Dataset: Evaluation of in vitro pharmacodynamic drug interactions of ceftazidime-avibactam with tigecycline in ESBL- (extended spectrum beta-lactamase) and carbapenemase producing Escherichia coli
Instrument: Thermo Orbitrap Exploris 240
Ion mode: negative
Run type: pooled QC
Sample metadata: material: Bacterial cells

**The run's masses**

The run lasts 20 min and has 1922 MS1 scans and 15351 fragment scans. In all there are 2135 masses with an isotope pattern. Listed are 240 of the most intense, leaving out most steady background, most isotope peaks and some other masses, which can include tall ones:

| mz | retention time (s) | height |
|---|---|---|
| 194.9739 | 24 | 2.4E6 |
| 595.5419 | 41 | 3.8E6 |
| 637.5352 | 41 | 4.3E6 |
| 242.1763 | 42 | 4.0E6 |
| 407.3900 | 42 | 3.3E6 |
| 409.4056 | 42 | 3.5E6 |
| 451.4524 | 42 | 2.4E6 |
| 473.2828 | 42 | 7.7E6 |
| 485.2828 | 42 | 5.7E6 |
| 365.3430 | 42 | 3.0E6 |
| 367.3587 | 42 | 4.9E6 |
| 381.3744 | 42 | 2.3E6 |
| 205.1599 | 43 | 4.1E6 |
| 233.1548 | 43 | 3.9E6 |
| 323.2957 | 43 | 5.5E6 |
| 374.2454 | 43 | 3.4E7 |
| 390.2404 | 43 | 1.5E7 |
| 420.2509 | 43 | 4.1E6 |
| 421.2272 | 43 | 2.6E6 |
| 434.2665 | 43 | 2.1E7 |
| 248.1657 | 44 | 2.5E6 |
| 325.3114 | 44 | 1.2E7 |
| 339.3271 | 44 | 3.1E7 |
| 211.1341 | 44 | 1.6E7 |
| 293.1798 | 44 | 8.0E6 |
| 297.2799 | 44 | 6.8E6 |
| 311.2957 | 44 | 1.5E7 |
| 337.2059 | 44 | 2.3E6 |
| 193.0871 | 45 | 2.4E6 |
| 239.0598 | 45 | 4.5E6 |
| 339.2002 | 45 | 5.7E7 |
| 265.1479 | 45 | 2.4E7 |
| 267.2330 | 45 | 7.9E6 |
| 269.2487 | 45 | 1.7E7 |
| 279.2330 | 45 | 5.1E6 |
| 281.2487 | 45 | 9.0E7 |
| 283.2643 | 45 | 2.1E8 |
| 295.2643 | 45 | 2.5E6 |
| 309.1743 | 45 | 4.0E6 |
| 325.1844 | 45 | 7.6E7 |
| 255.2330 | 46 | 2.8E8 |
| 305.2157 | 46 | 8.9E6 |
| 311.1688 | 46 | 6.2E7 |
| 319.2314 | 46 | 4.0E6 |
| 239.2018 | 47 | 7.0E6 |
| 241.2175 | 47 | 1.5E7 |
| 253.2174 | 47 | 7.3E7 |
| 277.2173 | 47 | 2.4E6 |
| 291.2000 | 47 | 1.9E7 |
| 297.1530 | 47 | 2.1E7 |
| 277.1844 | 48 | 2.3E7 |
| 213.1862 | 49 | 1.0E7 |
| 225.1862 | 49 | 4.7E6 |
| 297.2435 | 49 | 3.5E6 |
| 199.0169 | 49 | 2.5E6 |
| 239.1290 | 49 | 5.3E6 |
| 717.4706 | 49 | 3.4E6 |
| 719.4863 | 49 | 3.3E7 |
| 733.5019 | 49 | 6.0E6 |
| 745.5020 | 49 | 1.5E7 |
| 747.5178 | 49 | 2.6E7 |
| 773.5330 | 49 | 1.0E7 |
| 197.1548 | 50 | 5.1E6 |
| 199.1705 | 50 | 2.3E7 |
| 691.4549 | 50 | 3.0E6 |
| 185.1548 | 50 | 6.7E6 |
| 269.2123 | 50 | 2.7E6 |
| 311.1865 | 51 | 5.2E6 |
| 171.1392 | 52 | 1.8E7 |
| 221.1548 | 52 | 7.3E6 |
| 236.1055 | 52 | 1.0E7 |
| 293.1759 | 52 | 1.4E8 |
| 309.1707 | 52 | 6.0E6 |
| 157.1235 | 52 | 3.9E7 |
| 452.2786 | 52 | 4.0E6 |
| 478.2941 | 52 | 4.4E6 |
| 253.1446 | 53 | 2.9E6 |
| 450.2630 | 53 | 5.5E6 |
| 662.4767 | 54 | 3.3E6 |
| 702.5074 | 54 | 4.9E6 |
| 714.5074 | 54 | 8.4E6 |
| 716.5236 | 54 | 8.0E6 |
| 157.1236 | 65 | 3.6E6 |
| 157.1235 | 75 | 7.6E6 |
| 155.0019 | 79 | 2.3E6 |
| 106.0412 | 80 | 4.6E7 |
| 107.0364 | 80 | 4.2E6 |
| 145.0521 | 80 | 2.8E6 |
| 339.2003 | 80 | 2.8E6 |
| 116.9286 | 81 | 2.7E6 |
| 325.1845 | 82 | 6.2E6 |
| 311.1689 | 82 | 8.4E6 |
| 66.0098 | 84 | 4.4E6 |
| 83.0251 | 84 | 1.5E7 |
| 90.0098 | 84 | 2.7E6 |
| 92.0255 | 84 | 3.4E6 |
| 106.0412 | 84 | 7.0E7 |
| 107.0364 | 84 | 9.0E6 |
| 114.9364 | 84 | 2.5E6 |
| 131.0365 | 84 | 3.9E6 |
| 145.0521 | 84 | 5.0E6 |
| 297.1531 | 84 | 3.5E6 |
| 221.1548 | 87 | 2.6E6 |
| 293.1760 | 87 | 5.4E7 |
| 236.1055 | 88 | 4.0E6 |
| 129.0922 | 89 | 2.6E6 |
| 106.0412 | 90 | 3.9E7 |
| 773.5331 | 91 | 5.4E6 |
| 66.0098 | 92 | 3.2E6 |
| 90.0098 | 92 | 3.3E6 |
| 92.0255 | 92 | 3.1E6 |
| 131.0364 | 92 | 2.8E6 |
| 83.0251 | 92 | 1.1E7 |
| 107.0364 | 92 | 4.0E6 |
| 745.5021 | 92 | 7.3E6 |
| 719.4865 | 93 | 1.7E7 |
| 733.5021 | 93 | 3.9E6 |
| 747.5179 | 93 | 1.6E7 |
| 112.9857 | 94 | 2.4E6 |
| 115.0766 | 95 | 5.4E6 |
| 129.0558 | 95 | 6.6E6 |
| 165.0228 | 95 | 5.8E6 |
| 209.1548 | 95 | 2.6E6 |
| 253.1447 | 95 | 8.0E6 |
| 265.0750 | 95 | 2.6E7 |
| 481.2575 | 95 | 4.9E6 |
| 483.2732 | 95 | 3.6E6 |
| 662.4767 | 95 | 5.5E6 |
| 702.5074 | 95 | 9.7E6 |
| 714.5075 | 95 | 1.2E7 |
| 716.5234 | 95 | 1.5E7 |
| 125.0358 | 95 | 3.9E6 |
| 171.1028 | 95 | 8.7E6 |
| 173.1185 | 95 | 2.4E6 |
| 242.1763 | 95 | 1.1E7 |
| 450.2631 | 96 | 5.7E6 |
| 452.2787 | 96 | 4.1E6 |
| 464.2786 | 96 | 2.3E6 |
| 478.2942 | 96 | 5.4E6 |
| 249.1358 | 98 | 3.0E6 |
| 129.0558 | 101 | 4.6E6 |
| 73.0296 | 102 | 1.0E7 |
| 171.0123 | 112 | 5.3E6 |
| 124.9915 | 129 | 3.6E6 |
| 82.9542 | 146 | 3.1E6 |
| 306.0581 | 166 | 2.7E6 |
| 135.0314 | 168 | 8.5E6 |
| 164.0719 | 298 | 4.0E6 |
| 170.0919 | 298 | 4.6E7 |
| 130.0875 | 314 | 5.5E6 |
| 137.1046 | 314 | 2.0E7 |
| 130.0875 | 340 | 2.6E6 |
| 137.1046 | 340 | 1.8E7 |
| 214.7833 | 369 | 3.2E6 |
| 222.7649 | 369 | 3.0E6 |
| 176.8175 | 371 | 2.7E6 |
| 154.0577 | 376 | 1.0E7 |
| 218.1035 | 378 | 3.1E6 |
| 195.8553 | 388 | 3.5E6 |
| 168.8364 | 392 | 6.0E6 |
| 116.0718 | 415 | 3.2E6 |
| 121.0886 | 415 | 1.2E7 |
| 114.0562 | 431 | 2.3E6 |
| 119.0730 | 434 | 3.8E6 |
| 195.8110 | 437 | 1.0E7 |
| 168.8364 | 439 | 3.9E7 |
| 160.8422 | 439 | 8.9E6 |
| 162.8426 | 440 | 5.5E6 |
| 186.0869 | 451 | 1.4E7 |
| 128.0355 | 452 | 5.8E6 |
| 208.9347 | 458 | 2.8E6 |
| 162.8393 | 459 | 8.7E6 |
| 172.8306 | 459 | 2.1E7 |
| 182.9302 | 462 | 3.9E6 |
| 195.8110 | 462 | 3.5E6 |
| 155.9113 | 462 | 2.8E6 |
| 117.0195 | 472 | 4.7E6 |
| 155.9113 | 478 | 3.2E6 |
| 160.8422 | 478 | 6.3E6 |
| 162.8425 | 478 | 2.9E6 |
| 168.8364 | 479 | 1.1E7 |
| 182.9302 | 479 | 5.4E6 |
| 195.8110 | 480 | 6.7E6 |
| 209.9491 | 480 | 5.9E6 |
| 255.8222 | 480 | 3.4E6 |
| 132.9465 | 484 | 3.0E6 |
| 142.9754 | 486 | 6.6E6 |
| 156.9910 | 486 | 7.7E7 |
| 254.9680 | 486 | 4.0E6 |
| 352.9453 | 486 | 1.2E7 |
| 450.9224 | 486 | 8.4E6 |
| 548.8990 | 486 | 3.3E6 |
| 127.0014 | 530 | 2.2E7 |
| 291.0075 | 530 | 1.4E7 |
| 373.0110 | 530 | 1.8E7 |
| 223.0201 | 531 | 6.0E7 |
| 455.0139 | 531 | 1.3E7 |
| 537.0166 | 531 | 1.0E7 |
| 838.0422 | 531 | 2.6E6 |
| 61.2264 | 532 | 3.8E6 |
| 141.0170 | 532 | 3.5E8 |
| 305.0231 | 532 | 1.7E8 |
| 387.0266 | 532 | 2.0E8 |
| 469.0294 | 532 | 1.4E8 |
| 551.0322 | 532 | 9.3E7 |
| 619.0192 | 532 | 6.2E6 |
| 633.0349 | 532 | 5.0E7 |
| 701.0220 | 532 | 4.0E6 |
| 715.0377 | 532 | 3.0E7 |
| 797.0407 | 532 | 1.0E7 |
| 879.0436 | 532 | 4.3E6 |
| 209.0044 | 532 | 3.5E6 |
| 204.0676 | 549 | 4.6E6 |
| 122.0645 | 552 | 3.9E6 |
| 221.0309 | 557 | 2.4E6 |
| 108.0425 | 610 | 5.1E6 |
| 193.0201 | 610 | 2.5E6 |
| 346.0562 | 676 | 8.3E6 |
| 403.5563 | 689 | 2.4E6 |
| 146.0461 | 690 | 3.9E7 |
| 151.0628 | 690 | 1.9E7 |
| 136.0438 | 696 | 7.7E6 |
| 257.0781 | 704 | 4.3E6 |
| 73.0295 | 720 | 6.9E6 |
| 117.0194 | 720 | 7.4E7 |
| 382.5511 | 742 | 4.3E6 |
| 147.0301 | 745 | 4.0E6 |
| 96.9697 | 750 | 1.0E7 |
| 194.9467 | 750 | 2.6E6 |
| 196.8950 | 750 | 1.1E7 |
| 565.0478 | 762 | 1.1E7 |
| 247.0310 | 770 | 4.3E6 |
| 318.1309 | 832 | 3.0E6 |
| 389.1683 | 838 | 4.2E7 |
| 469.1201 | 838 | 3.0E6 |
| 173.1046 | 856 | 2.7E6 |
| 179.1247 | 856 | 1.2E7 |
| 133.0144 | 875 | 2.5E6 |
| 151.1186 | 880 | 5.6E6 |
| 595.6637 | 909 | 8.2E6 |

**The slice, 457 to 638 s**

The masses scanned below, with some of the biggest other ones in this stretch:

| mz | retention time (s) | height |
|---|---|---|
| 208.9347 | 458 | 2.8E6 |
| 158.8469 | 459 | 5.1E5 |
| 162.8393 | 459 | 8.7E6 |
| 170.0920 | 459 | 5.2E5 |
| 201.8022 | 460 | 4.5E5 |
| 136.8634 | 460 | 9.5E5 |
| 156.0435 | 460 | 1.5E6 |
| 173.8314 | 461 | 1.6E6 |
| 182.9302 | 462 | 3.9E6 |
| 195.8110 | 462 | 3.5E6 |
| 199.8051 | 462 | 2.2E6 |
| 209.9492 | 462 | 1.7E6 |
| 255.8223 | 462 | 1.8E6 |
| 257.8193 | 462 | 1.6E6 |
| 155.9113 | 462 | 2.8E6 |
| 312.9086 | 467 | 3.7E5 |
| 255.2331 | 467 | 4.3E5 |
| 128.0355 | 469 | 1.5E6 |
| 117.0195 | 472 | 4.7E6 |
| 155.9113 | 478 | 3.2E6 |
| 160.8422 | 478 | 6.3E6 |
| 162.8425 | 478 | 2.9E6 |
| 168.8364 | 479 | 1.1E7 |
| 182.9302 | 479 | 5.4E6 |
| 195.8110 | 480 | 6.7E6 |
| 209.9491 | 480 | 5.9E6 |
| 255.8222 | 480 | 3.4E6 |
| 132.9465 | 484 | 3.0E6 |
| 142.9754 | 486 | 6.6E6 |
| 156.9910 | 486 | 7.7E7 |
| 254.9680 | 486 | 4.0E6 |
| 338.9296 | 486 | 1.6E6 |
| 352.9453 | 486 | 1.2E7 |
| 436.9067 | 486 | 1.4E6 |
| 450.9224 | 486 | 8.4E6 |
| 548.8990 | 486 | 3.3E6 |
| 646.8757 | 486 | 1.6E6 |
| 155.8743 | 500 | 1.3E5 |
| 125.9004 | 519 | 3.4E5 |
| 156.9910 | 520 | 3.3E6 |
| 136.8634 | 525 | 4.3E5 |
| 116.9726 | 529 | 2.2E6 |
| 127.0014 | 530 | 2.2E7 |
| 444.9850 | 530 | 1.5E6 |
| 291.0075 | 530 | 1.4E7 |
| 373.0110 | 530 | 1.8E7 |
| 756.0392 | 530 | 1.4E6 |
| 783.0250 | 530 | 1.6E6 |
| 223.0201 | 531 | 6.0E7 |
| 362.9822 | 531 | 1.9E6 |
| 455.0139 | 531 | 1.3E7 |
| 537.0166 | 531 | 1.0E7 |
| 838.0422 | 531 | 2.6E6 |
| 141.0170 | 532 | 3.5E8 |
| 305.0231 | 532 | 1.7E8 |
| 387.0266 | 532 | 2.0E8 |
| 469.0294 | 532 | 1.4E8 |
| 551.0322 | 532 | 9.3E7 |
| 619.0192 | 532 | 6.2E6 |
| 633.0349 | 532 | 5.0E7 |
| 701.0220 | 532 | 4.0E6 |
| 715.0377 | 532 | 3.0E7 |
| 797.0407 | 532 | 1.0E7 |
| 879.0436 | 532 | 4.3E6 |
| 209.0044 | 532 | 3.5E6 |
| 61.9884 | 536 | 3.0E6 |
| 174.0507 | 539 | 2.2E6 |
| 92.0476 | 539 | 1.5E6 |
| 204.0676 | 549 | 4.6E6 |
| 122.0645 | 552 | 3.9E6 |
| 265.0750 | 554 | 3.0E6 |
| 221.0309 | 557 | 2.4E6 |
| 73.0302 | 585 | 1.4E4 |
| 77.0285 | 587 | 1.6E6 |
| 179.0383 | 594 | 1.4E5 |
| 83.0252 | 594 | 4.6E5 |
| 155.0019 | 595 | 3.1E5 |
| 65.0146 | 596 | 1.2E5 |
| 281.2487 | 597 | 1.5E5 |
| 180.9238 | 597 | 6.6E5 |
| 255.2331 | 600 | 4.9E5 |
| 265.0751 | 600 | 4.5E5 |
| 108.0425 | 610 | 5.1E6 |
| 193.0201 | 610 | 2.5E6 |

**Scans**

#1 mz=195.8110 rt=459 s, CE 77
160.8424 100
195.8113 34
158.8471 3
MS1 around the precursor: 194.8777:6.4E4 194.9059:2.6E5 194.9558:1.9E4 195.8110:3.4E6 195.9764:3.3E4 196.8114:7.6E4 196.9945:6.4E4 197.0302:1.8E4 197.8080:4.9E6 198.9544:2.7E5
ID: Reads as inorganic or metal-containing ion.

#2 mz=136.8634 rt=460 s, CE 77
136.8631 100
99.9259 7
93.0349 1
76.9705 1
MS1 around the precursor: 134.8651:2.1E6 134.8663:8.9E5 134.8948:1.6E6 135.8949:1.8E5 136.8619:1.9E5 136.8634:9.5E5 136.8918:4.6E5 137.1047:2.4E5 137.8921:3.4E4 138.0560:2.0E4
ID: Reads as inorganic or metal-containing ion.

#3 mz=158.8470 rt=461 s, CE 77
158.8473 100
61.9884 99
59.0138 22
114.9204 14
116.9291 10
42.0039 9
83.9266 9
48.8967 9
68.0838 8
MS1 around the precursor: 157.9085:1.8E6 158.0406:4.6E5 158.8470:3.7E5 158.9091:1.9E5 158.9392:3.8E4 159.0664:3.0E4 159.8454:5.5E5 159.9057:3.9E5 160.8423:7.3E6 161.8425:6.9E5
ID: Reads as inorganic or metal-containing ion. A better scan would help confirm this.

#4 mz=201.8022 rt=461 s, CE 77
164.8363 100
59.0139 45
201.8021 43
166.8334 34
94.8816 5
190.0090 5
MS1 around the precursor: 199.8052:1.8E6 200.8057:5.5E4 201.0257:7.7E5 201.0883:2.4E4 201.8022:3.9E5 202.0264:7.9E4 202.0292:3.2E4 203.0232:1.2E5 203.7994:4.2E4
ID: Reads as inorganic or metal-containing ion.

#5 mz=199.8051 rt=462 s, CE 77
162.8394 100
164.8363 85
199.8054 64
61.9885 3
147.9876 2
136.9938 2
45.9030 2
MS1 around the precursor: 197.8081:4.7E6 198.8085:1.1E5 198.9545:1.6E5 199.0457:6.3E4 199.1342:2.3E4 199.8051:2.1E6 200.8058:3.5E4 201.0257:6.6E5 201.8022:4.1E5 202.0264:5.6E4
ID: Reads as inorganic or metal-containing ion. A better scan would help confirm this.

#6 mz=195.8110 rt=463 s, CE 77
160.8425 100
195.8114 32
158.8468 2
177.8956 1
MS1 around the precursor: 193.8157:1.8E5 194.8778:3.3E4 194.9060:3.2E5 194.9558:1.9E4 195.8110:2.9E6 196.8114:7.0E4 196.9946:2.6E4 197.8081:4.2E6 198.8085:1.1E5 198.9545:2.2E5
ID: Reads as inorganic or metal-containing ion. A better scan would help confirm this.

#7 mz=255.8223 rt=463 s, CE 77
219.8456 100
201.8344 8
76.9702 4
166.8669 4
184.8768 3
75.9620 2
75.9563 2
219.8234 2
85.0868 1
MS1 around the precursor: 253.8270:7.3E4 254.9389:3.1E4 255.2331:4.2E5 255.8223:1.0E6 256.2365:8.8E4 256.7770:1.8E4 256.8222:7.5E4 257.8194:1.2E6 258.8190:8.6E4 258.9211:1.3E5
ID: Reads as inorganic or metal-containing ion.

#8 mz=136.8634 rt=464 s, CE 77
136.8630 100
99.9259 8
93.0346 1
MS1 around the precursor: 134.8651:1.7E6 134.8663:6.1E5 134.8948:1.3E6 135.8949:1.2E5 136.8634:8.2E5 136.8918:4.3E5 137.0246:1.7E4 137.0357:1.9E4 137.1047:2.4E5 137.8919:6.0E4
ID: Reads as inorganic or metal-containing ion. A better scan would help confirm this.

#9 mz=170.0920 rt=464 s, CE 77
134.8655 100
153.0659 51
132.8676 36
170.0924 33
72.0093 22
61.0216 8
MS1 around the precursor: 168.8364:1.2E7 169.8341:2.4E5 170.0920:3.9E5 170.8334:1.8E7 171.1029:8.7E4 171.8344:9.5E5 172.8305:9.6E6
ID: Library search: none. Formula: undetermined. Losses from the precursor: NH3 to 153.0659.

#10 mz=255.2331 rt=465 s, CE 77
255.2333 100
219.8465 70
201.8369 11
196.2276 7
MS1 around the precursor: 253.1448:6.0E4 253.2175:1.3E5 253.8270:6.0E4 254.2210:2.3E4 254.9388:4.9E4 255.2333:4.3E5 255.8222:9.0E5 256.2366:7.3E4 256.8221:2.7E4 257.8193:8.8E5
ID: The ion is C16H31O2-.

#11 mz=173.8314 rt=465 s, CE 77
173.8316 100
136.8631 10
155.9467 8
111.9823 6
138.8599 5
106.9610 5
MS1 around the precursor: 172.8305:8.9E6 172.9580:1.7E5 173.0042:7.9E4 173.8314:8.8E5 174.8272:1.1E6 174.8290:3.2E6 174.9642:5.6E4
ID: Reads as inorganic or metal-containing ion.

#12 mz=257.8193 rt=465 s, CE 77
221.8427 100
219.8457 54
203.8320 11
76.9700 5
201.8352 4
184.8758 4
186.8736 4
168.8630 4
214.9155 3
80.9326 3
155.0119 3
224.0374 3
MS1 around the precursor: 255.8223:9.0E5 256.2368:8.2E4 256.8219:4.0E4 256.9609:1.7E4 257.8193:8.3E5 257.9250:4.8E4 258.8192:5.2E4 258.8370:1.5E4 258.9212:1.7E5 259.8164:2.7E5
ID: Reads as inorganic or metal-containing ion.

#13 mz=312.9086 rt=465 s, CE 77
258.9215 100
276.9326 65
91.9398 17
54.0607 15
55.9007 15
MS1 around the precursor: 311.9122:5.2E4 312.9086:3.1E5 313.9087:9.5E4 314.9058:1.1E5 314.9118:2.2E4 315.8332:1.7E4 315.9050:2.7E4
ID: Reads as inorganic or metal-containing ion. A better scan would help confirm this.

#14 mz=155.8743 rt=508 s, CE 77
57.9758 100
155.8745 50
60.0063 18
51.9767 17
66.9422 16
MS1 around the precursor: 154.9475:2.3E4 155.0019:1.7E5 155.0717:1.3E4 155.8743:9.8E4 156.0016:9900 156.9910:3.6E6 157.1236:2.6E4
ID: Reads as inorganic or metal-containing ion.

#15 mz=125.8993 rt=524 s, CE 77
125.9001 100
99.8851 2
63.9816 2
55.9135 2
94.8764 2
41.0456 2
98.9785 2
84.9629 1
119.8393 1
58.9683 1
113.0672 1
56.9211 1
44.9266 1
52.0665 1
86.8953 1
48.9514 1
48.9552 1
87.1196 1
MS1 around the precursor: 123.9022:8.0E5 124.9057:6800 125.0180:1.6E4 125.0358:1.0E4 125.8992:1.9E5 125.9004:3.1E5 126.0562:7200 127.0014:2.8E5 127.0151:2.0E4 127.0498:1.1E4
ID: Reads as inorganic or metal-containing ion.

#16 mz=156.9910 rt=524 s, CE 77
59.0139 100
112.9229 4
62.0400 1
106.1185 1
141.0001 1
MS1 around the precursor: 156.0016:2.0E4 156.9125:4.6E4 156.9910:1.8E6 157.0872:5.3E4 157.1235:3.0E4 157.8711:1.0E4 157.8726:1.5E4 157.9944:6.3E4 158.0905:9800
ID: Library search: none. Formula: undetermined. Losses from the precursor: H3PO4 to 59.0139.

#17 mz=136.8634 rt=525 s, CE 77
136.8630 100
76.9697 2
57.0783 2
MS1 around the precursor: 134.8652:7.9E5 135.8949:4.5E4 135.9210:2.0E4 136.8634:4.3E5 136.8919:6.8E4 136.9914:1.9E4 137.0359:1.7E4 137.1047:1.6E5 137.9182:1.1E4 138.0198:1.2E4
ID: Reads as inorganic or metal-containing ion. A better scan would help confirm this.

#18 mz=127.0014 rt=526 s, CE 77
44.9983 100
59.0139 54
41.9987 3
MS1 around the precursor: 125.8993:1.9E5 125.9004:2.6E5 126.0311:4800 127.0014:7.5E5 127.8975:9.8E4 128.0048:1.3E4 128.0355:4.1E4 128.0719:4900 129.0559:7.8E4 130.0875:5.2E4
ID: Probably not a sample metabolite as such: salt cluster ion, C3H4O4Na-.

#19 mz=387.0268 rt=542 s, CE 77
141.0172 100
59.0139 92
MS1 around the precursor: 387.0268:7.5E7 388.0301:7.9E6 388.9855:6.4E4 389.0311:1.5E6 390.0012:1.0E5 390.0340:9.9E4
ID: Probably not a sample metabolite as such: salt cluster ion, C10H15O10Na4-.

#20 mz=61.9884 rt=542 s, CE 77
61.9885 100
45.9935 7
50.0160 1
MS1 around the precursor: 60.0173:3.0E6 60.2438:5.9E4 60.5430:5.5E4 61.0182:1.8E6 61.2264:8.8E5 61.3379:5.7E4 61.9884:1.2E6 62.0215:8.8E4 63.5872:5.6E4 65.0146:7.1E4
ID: The ion is NO3-. Possibly formed in the source.

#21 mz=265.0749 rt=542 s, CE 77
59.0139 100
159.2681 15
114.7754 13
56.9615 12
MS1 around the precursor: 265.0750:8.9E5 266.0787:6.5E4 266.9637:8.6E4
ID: The ion is C10H17O6S-. A better scan would help confirm this.
Peak assignments: m/z 59.0139 C2H3O2-

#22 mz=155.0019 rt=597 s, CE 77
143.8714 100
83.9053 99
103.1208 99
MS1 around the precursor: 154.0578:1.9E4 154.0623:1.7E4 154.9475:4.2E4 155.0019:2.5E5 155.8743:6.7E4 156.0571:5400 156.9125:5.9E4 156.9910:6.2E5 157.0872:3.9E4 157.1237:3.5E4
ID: Ion formula probably C3H7O5S-. A better scan would help confirm this. Much of the strong signal is not assigned to this ion.

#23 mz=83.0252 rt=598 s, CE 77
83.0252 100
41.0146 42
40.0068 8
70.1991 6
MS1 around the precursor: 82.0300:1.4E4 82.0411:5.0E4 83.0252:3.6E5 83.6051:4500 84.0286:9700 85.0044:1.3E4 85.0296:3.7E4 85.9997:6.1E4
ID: Likely formula C3H4N2O ([M-H]-, ion C3H3N2O-).
Chance of each structure for C3H4N2O [M-H]-: N-cyanoacetamide, CC(=O)NC#N 0.45; not listed 0.55

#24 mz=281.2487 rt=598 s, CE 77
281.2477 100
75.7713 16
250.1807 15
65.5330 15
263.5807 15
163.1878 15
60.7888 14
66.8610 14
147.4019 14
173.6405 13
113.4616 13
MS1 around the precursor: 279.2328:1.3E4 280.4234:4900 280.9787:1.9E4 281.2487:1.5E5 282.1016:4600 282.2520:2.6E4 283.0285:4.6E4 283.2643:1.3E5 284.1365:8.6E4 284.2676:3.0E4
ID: The ion is C18H33O2-. A better scan would help confirm this. Much of the strong signal is not assigned to this ion.

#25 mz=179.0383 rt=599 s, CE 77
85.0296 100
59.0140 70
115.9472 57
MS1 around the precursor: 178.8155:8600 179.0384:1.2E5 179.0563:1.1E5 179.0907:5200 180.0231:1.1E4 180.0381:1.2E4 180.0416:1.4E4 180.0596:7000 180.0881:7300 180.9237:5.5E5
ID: Likely formula C6H12O4S ([M-H]-, ion C6H11O4S-). The spectrum may be mixed.
Peak assignments: m/z 59.0140 C2H3O2-; m/z 85.0296 C4H5O2-
Chance of each structure for C6H12O4S [M-H]-: OCC(O)C1CC(O)C(S)O1 (in silico) 0.07; 2,4,5,6-tetrahydroxyhexane-3-thione, CC(O)C(=S)C(O)C(O)CO 0.04; not listed 0.89

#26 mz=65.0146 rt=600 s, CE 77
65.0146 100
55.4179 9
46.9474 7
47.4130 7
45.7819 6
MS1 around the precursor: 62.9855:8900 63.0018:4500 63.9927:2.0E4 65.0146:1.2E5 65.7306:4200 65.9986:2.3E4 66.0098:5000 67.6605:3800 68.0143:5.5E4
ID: The ion is C3HN2-. A better scan would help confirm this.

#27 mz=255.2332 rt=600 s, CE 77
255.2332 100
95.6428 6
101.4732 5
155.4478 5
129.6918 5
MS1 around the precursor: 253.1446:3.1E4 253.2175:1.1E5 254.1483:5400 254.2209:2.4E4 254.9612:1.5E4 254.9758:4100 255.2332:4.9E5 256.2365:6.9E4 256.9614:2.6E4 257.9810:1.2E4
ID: The ion is C16H31O2-. A better scan would help confirm this.

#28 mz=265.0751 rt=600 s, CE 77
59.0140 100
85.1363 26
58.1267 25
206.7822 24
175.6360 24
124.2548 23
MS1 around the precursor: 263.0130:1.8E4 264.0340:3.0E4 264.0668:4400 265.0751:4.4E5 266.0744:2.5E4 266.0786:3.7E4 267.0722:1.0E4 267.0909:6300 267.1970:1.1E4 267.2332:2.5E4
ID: Ion formula probably C10H17O6S-. A better scan would help confirm this. Much of the strong signal is not assigned to this ion.

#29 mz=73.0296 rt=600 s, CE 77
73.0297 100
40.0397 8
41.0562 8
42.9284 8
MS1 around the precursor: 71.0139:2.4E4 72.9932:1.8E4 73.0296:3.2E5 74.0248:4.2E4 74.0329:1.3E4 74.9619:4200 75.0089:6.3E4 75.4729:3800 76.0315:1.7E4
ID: The ion is C3H5O2-.

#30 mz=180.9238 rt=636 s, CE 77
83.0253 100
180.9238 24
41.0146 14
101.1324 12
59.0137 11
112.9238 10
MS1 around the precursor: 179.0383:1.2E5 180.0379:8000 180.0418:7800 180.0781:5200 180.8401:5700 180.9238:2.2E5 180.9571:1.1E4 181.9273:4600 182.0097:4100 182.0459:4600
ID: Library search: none. Formula: undetermined.

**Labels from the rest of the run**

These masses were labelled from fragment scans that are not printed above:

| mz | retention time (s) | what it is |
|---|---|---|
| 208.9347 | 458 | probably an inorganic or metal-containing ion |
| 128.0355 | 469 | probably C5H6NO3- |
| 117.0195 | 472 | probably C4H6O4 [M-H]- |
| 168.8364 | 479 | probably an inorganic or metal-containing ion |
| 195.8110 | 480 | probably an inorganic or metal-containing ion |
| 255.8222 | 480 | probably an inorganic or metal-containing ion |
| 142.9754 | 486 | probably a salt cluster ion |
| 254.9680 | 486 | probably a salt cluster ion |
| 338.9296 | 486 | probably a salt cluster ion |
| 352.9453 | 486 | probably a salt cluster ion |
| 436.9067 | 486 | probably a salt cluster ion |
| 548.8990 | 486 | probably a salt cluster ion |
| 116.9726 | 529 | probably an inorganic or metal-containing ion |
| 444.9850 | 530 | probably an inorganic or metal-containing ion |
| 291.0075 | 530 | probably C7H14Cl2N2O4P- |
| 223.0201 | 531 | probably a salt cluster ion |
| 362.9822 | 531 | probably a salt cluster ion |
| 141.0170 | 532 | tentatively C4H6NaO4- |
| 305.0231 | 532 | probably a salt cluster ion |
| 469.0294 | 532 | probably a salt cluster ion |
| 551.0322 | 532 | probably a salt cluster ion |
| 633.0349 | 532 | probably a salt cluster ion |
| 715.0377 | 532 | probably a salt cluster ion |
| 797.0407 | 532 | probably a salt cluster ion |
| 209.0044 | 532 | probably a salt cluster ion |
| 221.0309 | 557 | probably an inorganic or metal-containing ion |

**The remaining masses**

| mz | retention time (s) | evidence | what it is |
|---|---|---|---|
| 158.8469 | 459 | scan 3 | probably an inorganic or metal-containing ion |
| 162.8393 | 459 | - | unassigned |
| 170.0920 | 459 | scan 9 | unassigned |
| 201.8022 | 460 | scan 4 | probably an inorganic or metal-containing ion |
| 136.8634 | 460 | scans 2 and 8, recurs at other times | probably an inorganic or metal-containing ion (perhaps background, or a peak's tail) |
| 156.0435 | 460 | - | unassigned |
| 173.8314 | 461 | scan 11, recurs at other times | probably an inorganic or metal-containing ion (perhaps background, or a peak's tail) |
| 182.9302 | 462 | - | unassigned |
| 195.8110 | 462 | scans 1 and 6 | probably an inorganic or metal-containing ion |
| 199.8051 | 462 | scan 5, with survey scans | probably an isotope peak of 197.8081 |
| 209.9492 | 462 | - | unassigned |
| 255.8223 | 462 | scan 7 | probably an inorganic or metal-containing ion |
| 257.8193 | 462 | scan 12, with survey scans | probably an isotope peak of 255.8223 |
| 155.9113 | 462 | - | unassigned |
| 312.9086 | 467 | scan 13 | probably an inorganic or metal-containing ion |
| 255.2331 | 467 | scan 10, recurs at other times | probably C16H31O2- (perhaps background, or a peak's tail) |
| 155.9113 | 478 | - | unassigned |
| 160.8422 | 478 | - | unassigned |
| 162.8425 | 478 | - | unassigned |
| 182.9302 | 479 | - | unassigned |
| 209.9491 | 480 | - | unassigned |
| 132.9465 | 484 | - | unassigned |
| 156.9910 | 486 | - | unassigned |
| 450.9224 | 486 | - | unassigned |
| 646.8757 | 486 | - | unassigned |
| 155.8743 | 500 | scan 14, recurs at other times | probably an inorganic or metal-containing ion (perhaps background, or a peak's tail) |
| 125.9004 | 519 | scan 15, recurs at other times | probably an inorganic or metal-containing ion (perhaps background, or a peak's tail) |
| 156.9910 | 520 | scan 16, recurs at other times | unassigned (perhaps background, or a peak's tail) |
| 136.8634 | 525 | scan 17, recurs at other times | probably an inorganic or metal-containing ion (perhaps background, or a peak's tail) |
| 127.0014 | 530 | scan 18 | probably a salt cluster ion |
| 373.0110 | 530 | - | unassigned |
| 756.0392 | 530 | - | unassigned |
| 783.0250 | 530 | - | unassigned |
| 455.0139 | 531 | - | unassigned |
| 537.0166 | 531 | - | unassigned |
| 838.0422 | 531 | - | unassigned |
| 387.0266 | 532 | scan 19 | probably a salt cluster ion |
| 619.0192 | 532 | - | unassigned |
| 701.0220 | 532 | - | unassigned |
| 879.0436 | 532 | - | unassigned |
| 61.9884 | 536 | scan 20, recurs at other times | probably NO3- (perhaps background, or a peak's tail) |
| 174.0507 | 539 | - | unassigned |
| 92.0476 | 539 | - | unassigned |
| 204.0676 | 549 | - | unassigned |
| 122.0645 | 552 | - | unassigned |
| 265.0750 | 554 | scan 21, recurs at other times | probably C10H17O6S- (perhaps background, or a peak's tail) |
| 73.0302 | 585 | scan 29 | probably C3H5O2- |
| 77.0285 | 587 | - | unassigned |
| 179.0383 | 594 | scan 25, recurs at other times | probably C6H12O4S [M-H]- (the spectrum may be mixed) (perhaps background, or a peak's tail) |
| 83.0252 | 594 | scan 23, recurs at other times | probably C3H4N2O [M-H]- (perhaps background, or a peak's tail) |
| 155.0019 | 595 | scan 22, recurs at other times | tentatively C3H7O5S- (the spectrum may be mixed) (perhaps background, or a peak's tail) |
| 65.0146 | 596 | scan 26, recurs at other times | probably C3HN2- (perhaps background, or a peak's tail) |
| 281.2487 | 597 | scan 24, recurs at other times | probably C18H33O2- (the spectrum may be mixed) (perhaps background, or a peak's tail) |
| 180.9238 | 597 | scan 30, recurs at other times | unassigned (perhaps background, or a peak's tail) |
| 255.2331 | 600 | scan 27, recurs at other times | probably C16H31O2- (perhaps background, or a peak's tail) |
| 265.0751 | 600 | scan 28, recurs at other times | tentatively C10H17O6S- (the spectrum may be mixed) (perhaps background, or a peak's tail) |
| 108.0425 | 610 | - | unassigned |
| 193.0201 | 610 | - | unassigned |